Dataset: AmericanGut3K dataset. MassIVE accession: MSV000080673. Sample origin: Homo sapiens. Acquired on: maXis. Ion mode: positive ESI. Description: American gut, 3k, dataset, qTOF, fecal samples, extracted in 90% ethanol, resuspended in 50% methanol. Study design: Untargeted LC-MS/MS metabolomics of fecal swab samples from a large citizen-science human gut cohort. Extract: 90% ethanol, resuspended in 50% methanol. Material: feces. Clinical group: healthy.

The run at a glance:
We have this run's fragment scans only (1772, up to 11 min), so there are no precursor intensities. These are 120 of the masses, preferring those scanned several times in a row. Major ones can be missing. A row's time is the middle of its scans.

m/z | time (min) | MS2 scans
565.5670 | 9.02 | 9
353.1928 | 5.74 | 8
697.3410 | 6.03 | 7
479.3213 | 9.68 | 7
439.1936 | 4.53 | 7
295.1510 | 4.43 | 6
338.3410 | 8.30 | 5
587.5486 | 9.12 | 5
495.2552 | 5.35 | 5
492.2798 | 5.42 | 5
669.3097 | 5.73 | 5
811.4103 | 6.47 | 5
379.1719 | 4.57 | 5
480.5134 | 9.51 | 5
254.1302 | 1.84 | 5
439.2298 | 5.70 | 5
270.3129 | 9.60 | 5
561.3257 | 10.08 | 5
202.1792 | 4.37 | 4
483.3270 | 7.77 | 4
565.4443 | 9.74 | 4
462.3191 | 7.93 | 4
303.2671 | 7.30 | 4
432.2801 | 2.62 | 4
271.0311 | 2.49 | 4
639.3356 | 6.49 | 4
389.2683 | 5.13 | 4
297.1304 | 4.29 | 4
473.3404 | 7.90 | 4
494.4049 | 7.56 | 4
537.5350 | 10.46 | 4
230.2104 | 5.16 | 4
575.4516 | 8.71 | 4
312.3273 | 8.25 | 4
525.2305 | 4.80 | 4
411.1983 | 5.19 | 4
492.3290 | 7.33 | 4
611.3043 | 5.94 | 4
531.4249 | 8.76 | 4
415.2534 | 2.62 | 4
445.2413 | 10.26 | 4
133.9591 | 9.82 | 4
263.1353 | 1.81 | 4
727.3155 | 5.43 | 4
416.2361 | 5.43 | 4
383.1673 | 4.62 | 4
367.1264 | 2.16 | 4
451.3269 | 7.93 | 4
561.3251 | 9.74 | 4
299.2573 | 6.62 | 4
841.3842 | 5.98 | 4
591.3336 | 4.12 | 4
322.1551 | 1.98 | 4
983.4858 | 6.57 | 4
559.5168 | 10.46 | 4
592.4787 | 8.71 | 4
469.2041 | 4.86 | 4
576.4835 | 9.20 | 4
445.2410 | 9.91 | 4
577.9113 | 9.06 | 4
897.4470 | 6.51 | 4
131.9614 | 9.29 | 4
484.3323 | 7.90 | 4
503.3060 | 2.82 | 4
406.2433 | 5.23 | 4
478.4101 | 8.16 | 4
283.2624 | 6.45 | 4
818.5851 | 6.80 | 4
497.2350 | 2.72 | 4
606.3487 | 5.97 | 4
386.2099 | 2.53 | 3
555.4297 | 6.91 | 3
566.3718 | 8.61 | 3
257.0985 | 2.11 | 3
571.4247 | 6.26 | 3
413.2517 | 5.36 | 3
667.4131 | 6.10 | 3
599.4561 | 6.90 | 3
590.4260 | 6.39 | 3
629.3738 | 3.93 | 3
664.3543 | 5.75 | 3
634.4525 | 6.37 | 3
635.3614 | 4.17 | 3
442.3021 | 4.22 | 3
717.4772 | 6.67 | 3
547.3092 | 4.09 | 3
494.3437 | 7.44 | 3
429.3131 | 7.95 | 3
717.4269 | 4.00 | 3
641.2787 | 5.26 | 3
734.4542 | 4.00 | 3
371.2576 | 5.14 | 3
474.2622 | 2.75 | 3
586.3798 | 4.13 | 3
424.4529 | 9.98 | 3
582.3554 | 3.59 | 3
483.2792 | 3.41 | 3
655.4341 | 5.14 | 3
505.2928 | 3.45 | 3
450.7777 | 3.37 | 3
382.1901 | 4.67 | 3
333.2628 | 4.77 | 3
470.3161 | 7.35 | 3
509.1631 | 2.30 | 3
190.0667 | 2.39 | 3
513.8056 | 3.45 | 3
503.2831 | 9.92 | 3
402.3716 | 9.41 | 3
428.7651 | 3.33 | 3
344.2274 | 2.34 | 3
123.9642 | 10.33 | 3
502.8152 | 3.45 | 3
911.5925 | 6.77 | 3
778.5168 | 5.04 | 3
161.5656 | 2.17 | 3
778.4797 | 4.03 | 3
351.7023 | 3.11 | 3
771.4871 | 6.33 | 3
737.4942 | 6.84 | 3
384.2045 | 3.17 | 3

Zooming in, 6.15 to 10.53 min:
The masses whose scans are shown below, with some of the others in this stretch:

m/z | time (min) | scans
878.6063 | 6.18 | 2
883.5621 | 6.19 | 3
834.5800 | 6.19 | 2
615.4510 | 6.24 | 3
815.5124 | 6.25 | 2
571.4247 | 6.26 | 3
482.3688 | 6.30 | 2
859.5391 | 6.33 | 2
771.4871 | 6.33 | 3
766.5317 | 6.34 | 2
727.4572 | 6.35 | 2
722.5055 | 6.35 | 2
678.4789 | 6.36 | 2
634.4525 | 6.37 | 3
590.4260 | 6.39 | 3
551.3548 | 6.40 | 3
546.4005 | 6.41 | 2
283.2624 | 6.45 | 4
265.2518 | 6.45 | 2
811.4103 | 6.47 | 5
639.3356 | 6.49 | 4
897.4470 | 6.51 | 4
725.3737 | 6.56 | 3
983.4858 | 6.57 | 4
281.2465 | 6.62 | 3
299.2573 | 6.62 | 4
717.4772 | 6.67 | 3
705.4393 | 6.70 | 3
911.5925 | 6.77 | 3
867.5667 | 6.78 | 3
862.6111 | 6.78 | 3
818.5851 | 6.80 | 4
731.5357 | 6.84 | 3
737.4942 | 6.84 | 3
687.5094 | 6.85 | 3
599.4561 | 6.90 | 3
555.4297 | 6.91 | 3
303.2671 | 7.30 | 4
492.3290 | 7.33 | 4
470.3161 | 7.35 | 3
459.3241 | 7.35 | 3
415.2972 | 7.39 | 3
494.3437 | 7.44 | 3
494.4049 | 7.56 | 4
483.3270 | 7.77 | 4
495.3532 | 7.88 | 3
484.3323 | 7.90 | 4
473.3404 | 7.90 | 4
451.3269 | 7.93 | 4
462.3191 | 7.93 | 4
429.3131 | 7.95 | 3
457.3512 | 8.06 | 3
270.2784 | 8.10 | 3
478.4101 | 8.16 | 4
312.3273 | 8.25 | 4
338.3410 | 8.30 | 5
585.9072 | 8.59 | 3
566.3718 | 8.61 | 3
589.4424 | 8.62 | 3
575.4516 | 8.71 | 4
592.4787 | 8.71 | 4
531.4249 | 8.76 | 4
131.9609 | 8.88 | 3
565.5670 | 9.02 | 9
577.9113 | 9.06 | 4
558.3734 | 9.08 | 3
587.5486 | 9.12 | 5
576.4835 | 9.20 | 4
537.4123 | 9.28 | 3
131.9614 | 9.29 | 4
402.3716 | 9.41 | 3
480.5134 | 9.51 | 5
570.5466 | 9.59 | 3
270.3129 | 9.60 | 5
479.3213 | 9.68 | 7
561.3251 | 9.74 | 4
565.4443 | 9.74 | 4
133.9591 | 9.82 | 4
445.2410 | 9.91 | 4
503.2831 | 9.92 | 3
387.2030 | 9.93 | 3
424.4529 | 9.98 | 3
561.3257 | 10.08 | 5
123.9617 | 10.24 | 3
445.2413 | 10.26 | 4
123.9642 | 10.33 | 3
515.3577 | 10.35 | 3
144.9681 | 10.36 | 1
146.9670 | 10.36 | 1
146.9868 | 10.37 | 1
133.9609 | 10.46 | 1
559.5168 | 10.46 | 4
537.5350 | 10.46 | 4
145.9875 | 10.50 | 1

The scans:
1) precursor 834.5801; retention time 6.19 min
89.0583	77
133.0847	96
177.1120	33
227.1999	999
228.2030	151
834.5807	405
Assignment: [M+NH4]+ of C40H80O16; probably CCCCCCCCCCCC(=O)OCCOCCOCCOCCOCCOCCOCCOCCOCCOCCOCCOCCOCCOCCO or a near isomer. Class: Fatty Acyls.
Annotated peaks: 834.5807: C40H84NO16+ (precursor) | 227.1999: C14H27O2+ | 133.0847: C6H13O3+

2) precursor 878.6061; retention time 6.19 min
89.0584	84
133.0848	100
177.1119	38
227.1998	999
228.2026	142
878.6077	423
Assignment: [M+NH4]+ of C42H84O17; probably CCCCCCCCCCCC(=O)OCCOCCOCCOCCOCCOCCOCCOCCOCCOCCOCCOCCOCCOCCOCCO or a near isomer. Class: Fatty Acyls.
Annotated peaks: 878.6077: C42H88NO17+ (precursor) | 227.1998: C14H27O2+ | 133.0848: C6H13O3+

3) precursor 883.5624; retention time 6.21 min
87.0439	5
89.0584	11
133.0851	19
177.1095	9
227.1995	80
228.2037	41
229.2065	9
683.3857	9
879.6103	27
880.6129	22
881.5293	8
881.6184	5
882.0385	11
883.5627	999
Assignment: Comes out with scan 2, and together they fit one molecule, C42H84O17, as [M+NH4]+ there and [M+Na]+ here. Tentatively CCCCCCCCCCCC(=O)OCCOCCOCCOCCOCCOCCOCCOCCOCCOCCOCCOCCOCCOCCOCCO or a related isomer (C42H84O17, [M+Na]+).

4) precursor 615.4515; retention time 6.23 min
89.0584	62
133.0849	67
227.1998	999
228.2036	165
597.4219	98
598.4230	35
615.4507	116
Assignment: Tentative formulas, best first: C35H59N4O5+ 0.09. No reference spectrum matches.

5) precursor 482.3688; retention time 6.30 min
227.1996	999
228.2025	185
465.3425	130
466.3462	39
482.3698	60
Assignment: [M+NH4]+ of C24H48O8; probably CCCCCCCCCCCC(=O)OCCOCCOCCOCCOCCOCCO or a near isomer. Class: Fatty Acyls.
Annotated peaks: 482.3698: C24H52NO8+ (precursor) | 465.3425: C24H49O8+ (NH3 lost) | 227.1996: C14H27O2+

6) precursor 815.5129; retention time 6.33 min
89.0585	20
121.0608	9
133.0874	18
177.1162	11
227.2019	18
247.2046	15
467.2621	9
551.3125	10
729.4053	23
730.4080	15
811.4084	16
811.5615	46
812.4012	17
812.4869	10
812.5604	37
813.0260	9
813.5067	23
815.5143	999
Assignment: Best ion formula, uncertain: C41H76NaO14+. Another ion of the same compound would help confirm this.

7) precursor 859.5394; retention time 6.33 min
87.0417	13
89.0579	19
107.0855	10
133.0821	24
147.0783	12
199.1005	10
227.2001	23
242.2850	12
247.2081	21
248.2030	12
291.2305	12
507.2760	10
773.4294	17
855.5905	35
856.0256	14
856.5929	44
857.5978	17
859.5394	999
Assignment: Best ion formula, uncertain: C43H80NaO15+. A better scan would help confirm this.

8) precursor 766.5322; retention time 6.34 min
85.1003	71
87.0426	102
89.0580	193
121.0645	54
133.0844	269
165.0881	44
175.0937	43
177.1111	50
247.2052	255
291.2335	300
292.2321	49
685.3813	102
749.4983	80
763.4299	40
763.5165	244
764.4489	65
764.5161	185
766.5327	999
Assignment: Best ion formula, uncertain: C39H76NO13+. A better scan would help confirm this.

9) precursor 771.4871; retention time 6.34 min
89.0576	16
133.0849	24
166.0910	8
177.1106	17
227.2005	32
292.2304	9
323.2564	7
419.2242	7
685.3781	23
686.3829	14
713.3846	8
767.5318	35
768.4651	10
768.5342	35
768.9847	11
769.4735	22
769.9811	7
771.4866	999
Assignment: Best ion formula, uncertain: C39H72NaO13+.

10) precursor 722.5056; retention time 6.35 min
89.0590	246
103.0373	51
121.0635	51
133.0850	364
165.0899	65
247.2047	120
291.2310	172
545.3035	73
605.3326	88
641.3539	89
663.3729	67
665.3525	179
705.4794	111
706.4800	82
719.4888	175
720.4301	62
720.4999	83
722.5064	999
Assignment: Tentatively CCCCCCCCCc1ccc(OCCOCCOCCOCCOCCOCCOCCOCCOCCOCCOCCO)cc1 (C37H68O12, [M+NH4]+).
Chance of each structure for C37H68O12 [M+NH4]+: CCCCCCCCCc1ccc(OCCOCCOCCOCCOCCOCCOCCOCCOCCOCCOCCO)cc1 0.65 | not listed 0.35
Annotated peaks: 705.4794: C37H69O12+ (NH3 lost) | 291.2310: C19H31O2+ | 247.2047: C17H27O+ | 165.0899: C10H13O2+ | 133.0850: C6H13O3+ | 121.0635: C8H9O+ | 89.0590: C4H9O2+

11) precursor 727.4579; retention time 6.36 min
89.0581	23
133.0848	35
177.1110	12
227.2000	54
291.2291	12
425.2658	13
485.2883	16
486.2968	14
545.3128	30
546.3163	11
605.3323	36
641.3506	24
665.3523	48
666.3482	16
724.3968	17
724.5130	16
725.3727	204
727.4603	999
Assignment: Appears at about the same time as scan 10, and the two masses fit one molecule, C37H68O12, as [M+NH4]+ there and [M+Na]+ here. So this ion is probably C37H68NaO12+.

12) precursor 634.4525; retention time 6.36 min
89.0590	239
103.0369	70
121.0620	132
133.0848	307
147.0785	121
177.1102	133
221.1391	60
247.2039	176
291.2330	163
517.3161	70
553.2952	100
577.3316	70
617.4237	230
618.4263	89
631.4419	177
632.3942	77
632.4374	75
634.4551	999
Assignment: Composition C33H64NO10+; not identified further. A better scan would help confirm this.

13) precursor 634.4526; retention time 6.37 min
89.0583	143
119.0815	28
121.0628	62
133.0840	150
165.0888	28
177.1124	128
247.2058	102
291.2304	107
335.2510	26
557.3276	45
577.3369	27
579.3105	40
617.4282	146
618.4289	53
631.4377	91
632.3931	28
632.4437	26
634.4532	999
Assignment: Composition C33H64NO10+; not identified further. A better scan would help confirm this.

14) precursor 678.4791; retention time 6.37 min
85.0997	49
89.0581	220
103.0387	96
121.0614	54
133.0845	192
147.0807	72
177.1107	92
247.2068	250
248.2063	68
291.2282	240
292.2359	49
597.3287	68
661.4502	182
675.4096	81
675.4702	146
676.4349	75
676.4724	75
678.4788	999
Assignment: Composition C35H68NO11+; not identified further. A better scan would help confirm this.

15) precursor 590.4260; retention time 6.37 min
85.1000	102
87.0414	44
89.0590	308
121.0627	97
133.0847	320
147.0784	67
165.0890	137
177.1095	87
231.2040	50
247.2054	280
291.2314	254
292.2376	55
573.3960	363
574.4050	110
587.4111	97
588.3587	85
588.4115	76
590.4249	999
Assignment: C31H60NO9+; most likely C31H56O9 as [M+NH4]+. No structure assigned.
Chance of each structure for C31H56O9 [M+NH4]+: CCCCCCC(C)(C)c1ccc(OCCOCCOCCOCCOCCOCCOCCOCCO)cc1 0.19 | CCCCCCCCCc1ccc(OCCOCCOCCOCCOCCOCCOCCOCCO)cc1 0.18 | not listed 0.63
Annotated peaks: 590.4249: C31H60NO9+ (precursor) | 573.3960: C31H57O9+ (NH3 lost) | 291.2314: C19H31O2+ | 247.2054: C17H27O+ | 85.1000: C6H13+

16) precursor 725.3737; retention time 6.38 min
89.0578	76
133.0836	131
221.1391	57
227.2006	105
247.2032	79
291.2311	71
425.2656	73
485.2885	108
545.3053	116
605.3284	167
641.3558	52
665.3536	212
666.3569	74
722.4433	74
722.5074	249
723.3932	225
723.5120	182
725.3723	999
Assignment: Best ion formula, uncertain: C35H58NaO14+. A better scan would help confirm this.
Annotated peaks: 725.3723: C35H58NaO14+ (precursor) | 641.3558: C33H53O12+ (C2H5NaO2 lost) | 545.3053: C29H46NaO8+ (C6H12O6 lost) | 485.2885: C27H42NaO6+ | 425.2656: C25H38NaO4+ | 291.2311: C19H31O2+ | 247.2032: C15H28NaO+ | 227.2006: C14H27O2+ | 221.1391: C10H21O5+

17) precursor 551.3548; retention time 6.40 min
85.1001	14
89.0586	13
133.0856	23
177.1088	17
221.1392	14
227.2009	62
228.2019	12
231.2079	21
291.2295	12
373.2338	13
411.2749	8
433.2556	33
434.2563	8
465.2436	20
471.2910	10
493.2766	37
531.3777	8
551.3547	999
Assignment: Best ion formula, uncertain: C29H52NaO8+. Another ion of the same compound would help confirm this.
Annotated peaks: 551.3547: C29H52NaO8+ (precursor) | 493.2766: C25H42NaO8+ (C4H10 lost) | 471.2910: C23H44NaO8+ (C6H8 lost) | 465.2436: C23H38NaO8+ (C6H14 lost) | 433.2556: C23H38NaO6+ (C6H14O2 lost) | 411.2749: C23H39O6+ (C6H13NaO2 lost) | 373.2338: C21H34NaO4+ (C8H18O4 lost) | 227.2009: C14H27O2+ | 85.1001: C6H13+

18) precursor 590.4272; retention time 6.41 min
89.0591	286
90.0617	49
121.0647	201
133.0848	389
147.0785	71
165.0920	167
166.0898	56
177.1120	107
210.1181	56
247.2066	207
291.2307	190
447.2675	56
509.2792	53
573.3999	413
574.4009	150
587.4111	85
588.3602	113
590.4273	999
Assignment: C31H60NO9+; most likely C31H56O9 as [M+NH4]+. No structure assigned.
Chance of each structure for C31H56O9 [M+NH4]+: CCCCCCC(C)(C)c1ccc(OCCOCCOCCOCCOCCOCCOCCOCCO)cc1 0.19 | CCCCCCCCCc1ccc(OCCOCCOCCOCCOCCOCCOCCOCCO)cc1 0.18 | not listed 0.63
Annotated peaks: 590.4273: C31H60NO9+ (precursor) | 573.3999: C31H57O9+ (NH3 lost) | 291.2307: C19H31O2+ | 247.2066: C17H27O+ | 121.0647: C8H9O+

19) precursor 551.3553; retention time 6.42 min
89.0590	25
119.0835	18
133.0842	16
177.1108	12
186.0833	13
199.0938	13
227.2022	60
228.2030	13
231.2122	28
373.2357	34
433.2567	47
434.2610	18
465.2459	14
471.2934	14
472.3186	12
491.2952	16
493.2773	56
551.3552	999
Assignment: Best ion formula, uncertain: C29H52NaO8+. Another ion of the same compound would help confirm this.
Annotated peaks: 551.3552: C29H52NaO8+ (precursor) | 493.2773: C25H42NaO8+ (C4H10 lost) | 491.2952: C26H44NaO7+ (C3H8O lost) | 465.2459: C23H38NaO8+ (C6H14 lost) | 433.2567: C23H38NaO6+ (C6H14O2 lost) | 373.2357: C21H34NaO4+ (C8H18O4 lost) | 199.0938: C8H16NaO4+

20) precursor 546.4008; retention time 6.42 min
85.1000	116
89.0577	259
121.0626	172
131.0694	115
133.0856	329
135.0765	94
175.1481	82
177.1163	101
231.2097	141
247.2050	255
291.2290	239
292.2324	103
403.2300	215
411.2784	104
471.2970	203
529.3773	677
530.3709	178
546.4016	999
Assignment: Composition C29H56NO8+; not identified further. A better scan would help confirm this.

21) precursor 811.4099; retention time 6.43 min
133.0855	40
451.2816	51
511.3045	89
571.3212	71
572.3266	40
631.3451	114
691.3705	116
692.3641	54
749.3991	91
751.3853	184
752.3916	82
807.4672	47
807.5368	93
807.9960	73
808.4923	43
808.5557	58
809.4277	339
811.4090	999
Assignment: Best ion formula, uncertain: C39H64NaO16+. A better scan would help confirm this.
Annotated peaks: 811.4090: C39H64NaO16+ (precursor) | 751.3853: C37H60NaO14+ (C2H4O2 lost) | 692.3641: C33H56O15+• | 691.3705: C37H55O12+ | 631.3451: C33H52NaO10+ (C6H12O6 lost) | 571.3212: C31H48NaO8+ | 511.3045: C29H44NaO6+ | 451.2816: C27H40NaO4+ | 133.0855: C6H13O3+

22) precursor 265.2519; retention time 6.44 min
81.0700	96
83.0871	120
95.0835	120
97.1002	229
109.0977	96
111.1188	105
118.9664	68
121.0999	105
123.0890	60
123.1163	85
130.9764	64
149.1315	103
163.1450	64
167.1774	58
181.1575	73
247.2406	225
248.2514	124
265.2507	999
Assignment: Composition C18H33O+; not identified further.

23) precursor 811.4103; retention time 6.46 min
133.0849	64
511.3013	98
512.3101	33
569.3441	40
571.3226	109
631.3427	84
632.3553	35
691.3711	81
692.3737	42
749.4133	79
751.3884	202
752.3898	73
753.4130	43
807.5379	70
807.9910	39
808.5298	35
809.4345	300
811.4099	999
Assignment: Best ion formula, uncertain: C41H63O16+. A better scan would help confirm this.
Chance of each structure for C41H62O16 [M+H]+: CCOCC1C2(C)CCC3C(C)(C(OC(C)=O)C(OC(C)=O)C4(C)C3(O)CC(C)C3OC34C(=O)OC)C2C(OC(C)=O)C(OC(C)=O)C1(COC)C(C)OC(C)=O 0.08 | CCOCC1(C(C)OC(C)=O)C(OC(C)=O)C(OC(C)=O)C2C(C)(CCC3C2(C)C(OC(C)=O)C(OC(C)=O)C2(C)C3(O)CC(C)C3OC32C(=O)OC)C1COC 0.07 | not listed 0.85
Annotated peaks: 811.4099: C41H63O16+ (precursor) | 751.3884: C39H59O14+ (C2H4O2 lost) | 749.4133: C40H61O13+ (CH2O3 lost) | 692.3737: C37H56O12+• | 691.3711: C37H55O12+ (C4H8O4 lost) | 632.3553: C35H52O10+• | 631.3427: C35H51O10+ (C6H12O6 lost) | 571.3226: C33H47O8+ | 569.3441: C34H49O7+ | 512.3101: C31H44O6+• | 511.3013: C31H43O6+ | 133.0849: C6H13O3+

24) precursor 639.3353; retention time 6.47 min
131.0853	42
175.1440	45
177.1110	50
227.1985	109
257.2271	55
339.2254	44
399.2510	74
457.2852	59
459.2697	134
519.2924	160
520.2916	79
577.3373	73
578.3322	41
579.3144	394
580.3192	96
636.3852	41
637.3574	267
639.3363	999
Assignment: Best ion formula, uncertain: C31H52NaO12+. A better scan would help confirm this.
Annotated peaks: 639.3363: C31H52NaO12+ (precursor) | 578.3322: C28H50O12+• | 459.2697: C25H40NaO6+ (C6H12O6 lost) | 399.2510: C23H36NaO4+ | 257.2271: C19H29+ | 131.0853: C10H11+

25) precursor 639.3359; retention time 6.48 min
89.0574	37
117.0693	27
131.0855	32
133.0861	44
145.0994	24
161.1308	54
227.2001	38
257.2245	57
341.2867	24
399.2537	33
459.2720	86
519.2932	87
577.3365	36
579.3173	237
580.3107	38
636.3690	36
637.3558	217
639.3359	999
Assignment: Best ion formula, uncertain: C31H52NaO12+. A better scan would help confirm this.
Annotated peaks: 639.3359: C31H52NaO12+ (precursor) | 579.3173: C31H47O10+ | 577.3365: C30H50NaO9+ (CH2O3 lost) | 459.2720: C25H40NaO6+ (C6H12O6 lost) | 227.2001: C14H27O2+ | 133.0861: C6H13O3+ | 131.0855: C10H11+ | 117.0693: C9H9+

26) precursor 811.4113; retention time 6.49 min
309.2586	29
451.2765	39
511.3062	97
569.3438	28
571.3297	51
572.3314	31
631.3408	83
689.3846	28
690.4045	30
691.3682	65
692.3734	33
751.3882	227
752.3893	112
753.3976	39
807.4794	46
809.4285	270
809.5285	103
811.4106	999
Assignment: Best ion formula, uncertain: C41H63O16+. A better scan would help confirm this.

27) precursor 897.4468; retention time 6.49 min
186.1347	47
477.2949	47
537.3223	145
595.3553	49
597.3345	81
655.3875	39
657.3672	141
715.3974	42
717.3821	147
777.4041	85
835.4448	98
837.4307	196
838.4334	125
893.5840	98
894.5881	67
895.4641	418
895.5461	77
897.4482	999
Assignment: Best ion formula, uncertain: C43H70NaO18+. A better scan would help confirm this.

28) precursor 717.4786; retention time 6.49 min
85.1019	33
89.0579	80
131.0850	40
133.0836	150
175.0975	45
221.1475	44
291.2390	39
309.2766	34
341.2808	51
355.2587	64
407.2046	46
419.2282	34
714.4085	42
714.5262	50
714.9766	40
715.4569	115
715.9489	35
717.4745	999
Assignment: Best ion formula, uncertain: C38H69O12+. A better scan would help confirm this.

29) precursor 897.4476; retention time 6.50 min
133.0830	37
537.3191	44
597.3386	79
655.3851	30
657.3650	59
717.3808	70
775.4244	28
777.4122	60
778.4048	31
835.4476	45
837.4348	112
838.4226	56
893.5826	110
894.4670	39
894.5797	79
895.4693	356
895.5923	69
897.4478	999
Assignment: Best ion formula, uncertain: C43H70NaO18+. A better scan would help confirm this.

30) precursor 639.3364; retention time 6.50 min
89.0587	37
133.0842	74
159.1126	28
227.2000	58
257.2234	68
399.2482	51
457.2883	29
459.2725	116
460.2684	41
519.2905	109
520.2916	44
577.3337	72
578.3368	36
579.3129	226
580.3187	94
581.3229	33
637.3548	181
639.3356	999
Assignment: Best ion formula, uncertain: C31H52NaO12+. A better scan would help confirm this.
Annotated peaks: 639.3356: C31H52NaO12+ (precursor) | 579.3129: C29H48NaO10+ (C2H4O2 lost) | 577.3337: C30H50NaO9+ (CH2O3 lost) | 519.2905: C27H44NaO8+ (C4H8O4 lost) | 460.2684: C23H40O9+• | 459.2725: C25H40NaO6+ (C6H12O6 lost) | 399.2482: C23H36NaO4+ | 227.2000: C14H27O2+ | 89.0587: C4H9O2+

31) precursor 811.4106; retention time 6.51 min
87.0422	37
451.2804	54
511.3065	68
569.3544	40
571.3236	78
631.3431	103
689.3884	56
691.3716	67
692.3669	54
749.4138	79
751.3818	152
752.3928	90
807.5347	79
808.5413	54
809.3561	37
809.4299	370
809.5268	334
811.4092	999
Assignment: Best ion formula, uncertain: C41H63O16+. A better scan would help confirm this.

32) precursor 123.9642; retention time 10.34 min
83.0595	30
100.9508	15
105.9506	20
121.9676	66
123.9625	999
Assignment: Reads as inorganic or metal-containing ion.

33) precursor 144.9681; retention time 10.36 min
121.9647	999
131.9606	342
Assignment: Reads as inorganic or metal-containing ion.

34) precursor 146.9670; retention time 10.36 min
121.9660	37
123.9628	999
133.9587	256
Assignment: Reads as inorganic or metal-containing ion.

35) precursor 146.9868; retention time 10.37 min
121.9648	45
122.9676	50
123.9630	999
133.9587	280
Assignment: Reads as inorganic or metal-containing ion.

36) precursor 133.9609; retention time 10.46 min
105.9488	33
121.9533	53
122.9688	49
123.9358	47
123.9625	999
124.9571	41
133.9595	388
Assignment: Reads as inorganic or metal-containing ion.

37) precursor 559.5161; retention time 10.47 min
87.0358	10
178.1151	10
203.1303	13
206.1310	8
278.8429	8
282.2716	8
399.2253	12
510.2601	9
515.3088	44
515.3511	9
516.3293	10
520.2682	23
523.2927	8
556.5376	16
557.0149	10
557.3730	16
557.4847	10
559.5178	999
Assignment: Best ion formula, uncertain: C34H68N2NaO2+. Another ion of the same compound would help confirm this.

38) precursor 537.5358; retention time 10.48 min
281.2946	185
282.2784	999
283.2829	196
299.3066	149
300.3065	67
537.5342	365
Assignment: Tentatively N-[2-(hexadecanoylamino)ethyl]hexadecanamide, CCCCCCCCCCCCCCCC(=O)NCCNC(=O)CCCCCCCCCCCCCCC or a related isomer (C34H68N2O2, [M+H]+). Class: Fatty Acyls.
Annotated peaks: 537.5342: C34H69N2O2+ (precursor) | 299.3066: C18H39N2O+ | 282.2784: C18H36NO+ | 281.2946: C18H37N2+

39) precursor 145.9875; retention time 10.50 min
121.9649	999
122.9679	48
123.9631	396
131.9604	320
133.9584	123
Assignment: Reads as inorganic or metal-containing ion.

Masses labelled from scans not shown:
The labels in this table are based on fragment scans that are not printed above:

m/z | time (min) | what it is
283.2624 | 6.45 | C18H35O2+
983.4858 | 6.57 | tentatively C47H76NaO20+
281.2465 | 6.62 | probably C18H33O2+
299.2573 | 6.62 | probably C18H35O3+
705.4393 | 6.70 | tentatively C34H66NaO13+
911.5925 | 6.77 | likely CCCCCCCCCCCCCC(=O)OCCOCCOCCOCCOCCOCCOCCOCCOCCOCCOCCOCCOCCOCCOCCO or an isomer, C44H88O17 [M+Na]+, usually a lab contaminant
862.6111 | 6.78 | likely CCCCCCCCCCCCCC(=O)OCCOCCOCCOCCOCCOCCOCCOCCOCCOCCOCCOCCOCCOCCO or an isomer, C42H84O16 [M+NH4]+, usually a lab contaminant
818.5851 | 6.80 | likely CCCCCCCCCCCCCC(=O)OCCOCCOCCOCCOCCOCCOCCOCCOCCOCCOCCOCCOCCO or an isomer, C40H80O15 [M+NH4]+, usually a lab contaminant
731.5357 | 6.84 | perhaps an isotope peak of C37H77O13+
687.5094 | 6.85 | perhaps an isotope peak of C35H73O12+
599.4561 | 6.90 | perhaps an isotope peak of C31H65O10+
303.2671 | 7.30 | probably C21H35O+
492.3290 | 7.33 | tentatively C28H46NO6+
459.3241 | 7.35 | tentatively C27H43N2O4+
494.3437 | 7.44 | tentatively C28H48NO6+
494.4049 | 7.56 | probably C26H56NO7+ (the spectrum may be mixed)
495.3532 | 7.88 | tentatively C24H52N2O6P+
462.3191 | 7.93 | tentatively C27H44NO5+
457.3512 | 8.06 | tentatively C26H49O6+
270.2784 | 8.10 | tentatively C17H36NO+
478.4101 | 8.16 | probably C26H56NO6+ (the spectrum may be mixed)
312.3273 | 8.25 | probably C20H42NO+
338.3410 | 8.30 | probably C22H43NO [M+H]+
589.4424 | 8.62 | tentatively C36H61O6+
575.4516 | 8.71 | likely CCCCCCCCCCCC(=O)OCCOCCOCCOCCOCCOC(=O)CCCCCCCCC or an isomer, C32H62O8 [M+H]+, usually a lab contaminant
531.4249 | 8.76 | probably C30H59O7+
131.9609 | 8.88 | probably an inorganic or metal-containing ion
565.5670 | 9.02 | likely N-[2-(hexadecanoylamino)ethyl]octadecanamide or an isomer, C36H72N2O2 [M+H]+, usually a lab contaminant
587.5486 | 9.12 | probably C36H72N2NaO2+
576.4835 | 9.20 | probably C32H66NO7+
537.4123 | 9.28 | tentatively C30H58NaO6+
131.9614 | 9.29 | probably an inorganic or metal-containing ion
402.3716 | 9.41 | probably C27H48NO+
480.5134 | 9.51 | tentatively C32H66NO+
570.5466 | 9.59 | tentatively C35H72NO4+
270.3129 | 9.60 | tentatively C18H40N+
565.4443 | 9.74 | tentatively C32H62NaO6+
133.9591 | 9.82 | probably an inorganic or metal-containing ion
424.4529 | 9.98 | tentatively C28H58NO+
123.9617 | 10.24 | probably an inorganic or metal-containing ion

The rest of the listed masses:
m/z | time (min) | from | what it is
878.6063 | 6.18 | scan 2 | likely CCCCCCCCCCCC(=O)OCCOCCOCCOCCOCCOCCOCCOCCOCCOCCOCCOCCOCCOCCOCCO or an isomer, C42H84O17 [M+NH4]+, usually a lab contaminant
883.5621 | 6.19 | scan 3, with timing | probably [M+Na]+ of the molecule that gives 878.6063 (C42H84O17), usually a lab contaminant
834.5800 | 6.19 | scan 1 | likely CCCCCCCCCCCC(=O)OCCOCCOCCOCCOCCOCCOCCOCCOCCOCCOCCOCCOCCOCCO or an isomer, C40H80O16 [M+NH4]+, usually a lab contaminant
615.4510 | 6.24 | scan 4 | not assigned
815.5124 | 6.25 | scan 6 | tentatively C41H76NaO14+
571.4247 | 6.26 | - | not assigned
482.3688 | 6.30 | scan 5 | likely CCCCCCCCCCCC(=O)OCCOCCOCCOCCOCCOCCO or an isomer, C24H48O8 [M+NH4]+, usually a lab contaminant
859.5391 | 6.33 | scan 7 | tentatively C43H80NaO15+
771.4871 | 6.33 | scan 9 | tentatively C39H72NaO13+
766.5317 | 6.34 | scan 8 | tentatively C39H76NO13+, in a PEG-type series, so probably a contaminant
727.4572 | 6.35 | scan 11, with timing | probably [M+Na]+ of the molecule that gives 722.5055 (C37H68O12), usually a lab contaminant
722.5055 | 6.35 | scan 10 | tentatively CCCCCCCCCc1ccc(OCCOCCOCCOCCOCCOCCOCCOCCOCCOCCOCCO)cc1, C37H68O12 [M+NH4]+, usually a lab contaminant
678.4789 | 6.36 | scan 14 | probably C35H68NO11+, in a PEG-type series, so probably a contaminant
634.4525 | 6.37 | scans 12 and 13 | probably C33H64NO10+, in a PEG-type series, so probably a contaminant
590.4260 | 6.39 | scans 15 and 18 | probably C31H56O9 [M+NH4]+, in a PEG-type series, so probably a contaminant
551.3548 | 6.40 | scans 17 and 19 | tentatively C29H52NaO8+
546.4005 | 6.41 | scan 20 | probably C29H56NO8+, in a PEG-type series, so probably a contaminant
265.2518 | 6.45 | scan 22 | probably C18H33O+
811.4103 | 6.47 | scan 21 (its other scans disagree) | tentatively C39H64NaO16+
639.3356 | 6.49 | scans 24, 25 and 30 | tentatively C31H52NaO12+
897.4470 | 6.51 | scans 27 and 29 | tentatively C43H70NaO18+
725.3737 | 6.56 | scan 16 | tentatively C35H58NaO14+
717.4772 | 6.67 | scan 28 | tentatively C38H69O12+, in a PEG-type series, so probably a contaminant
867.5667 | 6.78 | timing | probably [M+Na]+ of the molecule that gives 862.6111 (C42H84O16), usually a lab contaminant
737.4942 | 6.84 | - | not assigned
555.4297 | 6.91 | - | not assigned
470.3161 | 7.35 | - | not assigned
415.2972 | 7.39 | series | probably an ethoxylated polymer, one of a series with steps of C2H4O
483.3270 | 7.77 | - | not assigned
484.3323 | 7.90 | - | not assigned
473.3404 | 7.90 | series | probably an ethoxylated polymer, one of a series with steps of C2H4O
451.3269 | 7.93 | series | probably an ethoxylated polymer, one of a series with steps of C2H4O
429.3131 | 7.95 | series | probably an ethoxylated polymer, one of a series with steps of C2H4O
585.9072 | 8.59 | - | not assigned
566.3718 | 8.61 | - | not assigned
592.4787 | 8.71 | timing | probably [M+NH4]+ of the molecule that gives 575.4516 (C32H62O8), usually a lab contaminant
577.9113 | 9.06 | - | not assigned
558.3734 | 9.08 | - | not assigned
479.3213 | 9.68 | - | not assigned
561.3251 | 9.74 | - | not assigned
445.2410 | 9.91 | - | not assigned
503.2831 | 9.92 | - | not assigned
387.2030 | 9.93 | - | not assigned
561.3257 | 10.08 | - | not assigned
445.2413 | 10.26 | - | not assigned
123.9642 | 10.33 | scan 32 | probably an inorganic or metal-containing ion
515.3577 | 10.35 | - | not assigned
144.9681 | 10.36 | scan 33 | probably an inorganic or metal-containing ion
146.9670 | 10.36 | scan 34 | probably an inorganic or metal-containing ion
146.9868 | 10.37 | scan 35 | probably an inorganic or metal-containing ion
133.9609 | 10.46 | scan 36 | probably an inorganic or metal-containing ion
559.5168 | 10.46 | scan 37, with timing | probably [M+Na]+ of the molecule that gives 537.5350 (tentatively N-[2-(hexadecanoylamino)ethyl]hexadecanamide or an isomer), usually a lab contaminant
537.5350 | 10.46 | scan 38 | tentatively N-[2-(hexadecanoylamino)ethyl]hexadecanamide or an isomer, C34H68N2O2 [M+H]+, usually a lab contaminant
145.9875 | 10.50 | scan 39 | probably an inorganic or metal-containing ion

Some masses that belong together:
- At 6.18 min, 2 masses probably come from one molecule, likely CCCCCCCCCCCC(=O)OCCOCCOCCOCCOCCOCCOCCOCCOCCOCCOCCOCCOCCOCCOCCO or an isomer (C42H84O17), usually a lab contaminant: 878.6063 [M+NH4]+ and 883.5621 [M+Na]+.
- At 6.35 min, 2 masses probably come from one molecule, tentatively CCCCCCCCCc1ccc(OCCOCCOCCOCCOCCOCCOCCOCCOCCOCCOCCO)cc1 (C37H68O12), usually a lab contaminant: 722.5055 [M+NH4]+ and 727.4572 [M+Na]+.
- At 6.78 min, 2 masses probably come from one molecule, likely CCCCCCCCCCCCCC(=O)OCCOCCOCCOCCOCCOCCOCCOCCOCCOCCOCCOCCOCCOCCO or an isomer (C42H84O16), usually a lab contaminant: 862.6111 [M+NH4]+ and 867.5667 [M+Na]+.
- At 8.71 min, 2 masses probably come from one molecule, likely CCCCCCCCCCCC(=O)OCCOCCOCCOCCOCCOC(=O)CCCCCCCCC or an isomer (C32H62O8), usually a lab contaminant: 575.4516 [M+H]+ and 592.4787 [M+NH4]+.
- At 10.46 min, 2 masses probably come from one molecule, tentatively N-[2-(hexadecanoylamino)ethyl]hexadecanamide or an isomer (C34H68N2O2), usually a lab contaminant: 537.5350 [M+H]+ and 559.5168 [M+Na]+.